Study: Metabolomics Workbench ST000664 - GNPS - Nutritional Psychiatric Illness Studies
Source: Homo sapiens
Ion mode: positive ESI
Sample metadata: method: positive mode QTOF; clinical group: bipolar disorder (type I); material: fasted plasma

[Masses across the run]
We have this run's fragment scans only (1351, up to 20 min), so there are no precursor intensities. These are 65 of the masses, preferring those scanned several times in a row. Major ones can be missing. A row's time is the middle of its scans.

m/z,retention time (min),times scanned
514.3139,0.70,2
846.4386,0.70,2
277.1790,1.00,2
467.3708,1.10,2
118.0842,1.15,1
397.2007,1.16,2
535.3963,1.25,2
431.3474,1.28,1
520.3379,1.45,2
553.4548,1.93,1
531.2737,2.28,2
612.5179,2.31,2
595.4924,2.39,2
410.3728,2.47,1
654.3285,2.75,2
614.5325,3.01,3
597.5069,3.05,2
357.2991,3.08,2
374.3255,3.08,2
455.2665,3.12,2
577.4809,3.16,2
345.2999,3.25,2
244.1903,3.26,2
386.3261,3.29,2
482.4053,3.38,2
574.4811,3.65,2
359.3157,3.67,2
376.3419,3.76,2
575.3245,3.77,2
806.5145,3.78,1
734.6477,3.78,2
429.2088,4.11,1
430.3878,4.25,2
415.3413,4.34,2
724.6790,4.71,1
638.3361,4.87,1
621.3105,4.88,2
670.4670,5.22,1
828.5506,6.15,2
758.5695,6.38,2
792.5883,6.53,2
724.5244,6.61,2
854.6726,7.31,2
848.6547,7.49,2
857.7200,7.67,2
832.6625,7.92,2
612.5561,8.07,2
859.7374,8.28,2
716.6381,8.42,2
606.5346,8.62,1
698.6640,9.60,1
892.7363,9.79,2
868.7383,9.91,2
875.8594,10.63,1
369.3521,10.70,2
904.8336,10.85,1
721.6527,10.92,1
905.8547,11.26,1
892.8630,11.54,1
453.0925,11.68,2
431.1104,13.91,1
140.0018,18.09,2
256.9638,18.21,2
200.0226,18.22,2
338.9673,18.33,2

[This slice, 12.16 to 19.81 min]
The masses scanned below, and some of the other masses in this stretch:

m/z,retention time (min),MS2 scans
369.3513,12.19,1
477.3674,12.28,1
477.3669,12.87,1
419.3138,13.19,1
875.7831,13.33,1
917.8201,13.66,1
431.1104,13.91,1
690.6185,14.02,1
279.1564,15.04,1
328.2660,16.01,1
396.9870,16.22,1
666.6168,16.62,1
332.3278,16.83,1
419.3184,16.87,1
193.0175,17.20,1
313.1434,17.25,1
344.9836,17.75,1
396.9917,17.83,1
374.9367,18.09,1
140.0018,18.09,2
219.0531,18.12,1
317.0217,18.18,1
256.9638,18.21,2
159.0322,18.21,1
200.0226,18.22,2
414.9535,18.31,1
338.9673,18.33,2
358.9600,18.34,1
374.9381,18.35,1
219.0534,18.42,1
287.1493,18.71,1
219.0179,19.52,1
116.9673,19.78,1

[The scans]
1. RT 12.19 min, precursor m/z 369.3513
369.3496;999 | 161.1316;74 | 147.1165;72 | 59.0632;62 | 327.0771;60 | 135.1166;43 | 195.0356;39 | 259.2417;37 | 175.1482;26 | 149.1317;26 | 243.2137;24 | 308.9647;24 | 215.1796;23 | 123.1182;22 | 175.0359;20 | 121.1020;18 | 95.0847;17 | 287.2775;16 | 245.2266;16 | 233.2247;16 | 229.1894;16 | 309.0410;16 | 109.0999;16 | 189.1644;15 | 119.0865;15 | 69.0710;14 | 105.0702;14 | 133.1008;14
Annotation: Tentative composition C27H45+. This scan alone may not settle the call.

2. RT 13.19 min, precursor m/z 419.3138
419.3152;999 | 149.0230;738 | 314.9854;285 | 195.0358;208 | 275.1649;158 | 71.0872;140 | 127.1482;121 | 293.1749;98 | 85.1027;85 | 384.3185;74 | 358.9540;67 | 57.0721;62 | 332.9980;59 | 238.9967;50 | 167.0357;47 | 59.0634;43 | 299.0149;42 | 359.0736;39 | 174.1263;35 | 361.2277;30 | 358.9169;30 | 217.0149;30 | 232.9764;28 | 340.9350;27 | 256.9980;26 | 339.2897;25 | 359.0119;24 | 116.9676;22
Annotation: Tentatively Diisononyl phthalate, CC(C)CCCCCCOC(=O)c1ccccc1C(=O)OCCCCCCC(C)C or a related isomer (C26H42O4, [M+H]+). Estimated probability 0.54.
Peaks: m/z 127.1482 C9H19+ | m/z 149.0230 C8H5O3+ | m/z 275.1649 C17H23O3+ loss of C9H20O | m/z 293.1749 C17H25O4+ loss of C9H18 | m/z 419.3152 C26H43O4+ precursor

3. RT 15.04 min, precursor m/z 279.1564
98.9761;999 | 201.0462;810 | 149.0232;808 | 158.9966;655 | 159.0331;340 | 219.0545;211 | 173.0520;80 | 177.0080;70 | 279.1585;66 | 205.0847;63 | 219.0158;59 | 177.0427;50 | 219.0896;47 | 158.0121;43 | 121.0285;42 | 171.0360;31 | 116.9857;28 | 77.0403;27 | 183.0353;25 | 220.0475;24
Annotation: Probably not a sample metabolite as such: calcium adduct ion, CaC10H27N2O4+. Estimated probability 0.73.

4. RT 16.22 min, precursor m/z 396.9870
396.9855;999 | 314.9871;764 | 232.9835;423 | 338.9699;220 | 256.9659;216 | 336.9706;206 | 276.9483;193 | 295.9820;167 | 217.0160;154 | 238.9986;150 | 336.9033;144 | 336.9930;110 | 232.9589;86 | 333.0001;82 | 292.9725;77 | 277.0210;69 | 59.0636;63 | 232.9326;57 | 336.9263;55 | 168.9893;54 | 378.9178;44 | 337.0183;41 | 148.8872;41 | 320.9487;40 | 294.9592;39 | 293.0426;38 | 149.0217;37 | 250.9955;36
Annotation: Reads as inorganic or metal-containing ion. Estimated probability 0.80.

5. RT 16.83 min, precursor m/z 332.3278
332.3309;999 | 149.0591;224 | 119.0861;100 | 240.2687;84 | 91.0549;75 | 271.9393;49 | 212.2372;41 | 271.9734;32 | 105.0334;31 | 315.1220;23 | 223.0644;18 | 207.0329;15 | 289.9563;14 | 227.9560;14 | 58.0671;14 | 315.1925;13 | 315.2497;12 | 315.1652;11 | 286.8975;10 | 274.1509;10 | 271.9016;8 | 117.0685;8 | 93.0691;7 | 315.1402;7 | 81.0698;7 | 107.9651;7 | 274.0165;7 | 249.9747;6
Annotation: Tentative composition C23H42N+.

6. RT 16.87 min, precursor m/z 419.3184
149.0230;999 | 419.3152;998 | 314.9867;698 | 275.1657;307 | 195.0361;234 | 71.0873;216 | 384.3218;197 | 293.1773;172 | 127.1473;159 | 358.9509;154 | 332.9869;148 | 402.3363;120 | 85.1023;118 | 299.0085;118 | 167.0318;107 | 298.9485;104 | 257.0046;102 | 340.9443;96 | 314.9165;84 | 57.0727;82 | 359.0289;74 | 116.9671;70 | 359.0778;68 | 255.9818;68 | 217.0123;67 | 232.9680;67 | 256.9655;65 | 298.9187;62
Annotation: [M+H]+ of C26H42O4; probably Diisononyl phthalate, CC(C)CCCCCCOC(=O)c1ccccc1C(=O)OCCCCCCC(C)C or a near isomer.

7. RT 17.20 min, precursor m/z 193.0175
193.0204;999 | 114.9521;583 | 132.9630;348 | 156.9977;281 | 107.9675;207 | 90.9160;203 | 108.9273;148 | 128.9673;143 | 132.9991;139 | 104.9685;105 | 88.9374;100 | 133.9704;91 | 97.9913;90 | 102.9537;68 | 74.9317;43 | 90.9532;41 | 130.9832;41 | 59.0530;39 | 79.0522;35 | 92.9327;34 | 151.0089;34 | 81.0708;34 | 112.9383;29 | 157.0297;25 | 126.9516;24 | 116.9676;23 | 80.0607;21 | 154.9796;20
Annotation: Reads as inorganic or metal-containing ion. Estimated probability 0.80.

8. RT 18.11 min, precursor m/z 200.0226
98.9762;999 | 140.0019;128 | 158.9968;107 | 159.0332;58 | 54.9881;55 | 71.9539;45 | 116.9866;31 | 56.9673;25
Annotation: Probably not a sample metabolite as such: calcium adduct ion, CaC6H10NO4+. Estimated probability 0.80.

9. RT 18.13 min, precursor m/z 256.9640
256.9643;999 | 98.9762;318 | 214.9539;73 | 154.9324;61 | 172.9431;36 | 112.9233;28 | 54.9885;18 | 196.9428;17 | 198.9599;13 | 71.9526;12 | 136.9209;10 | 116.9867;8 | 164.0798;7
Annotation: Reads as inorganic or metal-containing ion. Estimated probability 0.80.

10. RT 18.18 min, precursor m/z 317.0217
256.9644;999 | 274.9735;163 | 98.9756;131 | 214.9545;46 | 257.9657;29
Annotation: Reads as inorganic or metal-containing ion. Estimated probability 0.80.

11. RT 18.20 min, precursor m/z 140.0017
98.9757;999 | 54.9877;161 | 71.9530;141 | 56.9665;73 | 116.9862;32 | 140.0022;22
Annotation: Reads as inorganic or metal-containing ion. Estimated probability 0.80.

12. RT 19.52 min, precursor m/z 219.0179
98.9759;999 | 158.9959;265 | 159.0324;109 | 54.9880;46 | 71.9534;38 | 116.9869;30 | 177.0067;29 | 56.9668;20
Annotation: Reads as metal adduct ion. Estimated probability 0.66.

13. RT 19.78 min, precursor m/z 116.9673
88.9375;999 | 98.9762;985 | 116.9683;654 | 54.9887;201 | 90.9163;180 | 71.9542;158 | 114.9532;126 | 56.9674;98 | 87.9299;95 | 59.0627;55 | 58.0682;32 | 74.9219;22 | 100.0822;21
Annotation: Reads as inorganic or metal-containing ion. Estimated probability 0.80.

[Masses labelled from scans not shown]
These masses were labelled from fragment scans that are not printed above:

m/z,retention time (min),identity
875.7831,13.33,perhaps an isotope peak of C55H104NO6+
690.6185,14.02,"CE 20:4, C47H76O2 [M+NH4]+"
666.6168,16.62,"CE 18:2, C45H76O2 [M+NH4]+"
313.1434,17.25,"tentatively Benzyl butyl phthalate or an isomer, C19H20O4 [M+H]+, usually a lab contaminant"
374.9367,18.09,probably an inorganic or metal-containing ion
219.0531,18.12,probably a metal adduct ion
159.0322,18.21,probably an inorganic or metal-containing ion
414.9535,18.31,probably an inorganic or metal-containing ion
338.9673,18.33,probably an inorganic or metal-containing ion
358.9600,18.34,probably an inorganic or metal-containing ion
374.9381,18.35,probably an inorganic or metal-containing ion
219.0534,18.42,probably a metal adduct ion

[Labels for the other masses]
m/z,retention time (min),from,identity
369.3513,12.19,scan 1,tentatively C27H45+
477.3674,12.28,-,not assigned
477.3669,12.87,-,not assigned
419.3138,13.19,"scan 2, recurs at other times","tentatively Diisononyl phthalate or an isomer, C26H42O4 [M+H]+, usually a lab contaminant (perhaps background, or a peak's tail)"
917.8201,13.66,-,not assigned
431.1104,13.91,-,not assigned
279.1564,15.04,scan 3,probably a calcium adduct ion
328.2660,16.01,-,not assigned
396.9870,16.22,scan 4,probably an inorganic or metal-containing ion
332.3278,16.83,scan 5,tentatively C23H42N+
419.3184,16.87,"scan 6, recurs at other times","likely Diisononyl phthalate or an isomer, C26H42O4 [M+H]+, usually a lab contaminant (perhaps background, or a peak's tail)"
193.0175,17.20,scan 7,probably an inorganic or metal-containing ion
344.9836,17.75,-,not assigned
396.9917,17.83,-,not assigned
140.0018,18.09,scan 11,probably an inorganic or metal-containing ion
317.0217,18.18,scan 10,probably an inorganic or metal-containing ion
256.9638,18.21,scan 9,probably an inorganic or metal-containing ion
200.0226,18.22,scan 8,probably a calcium adduct ion
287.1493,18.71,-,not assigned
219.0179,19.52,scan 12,probably a metal adduct ion
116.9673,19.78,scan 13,probably an inorganic or metal-containing ion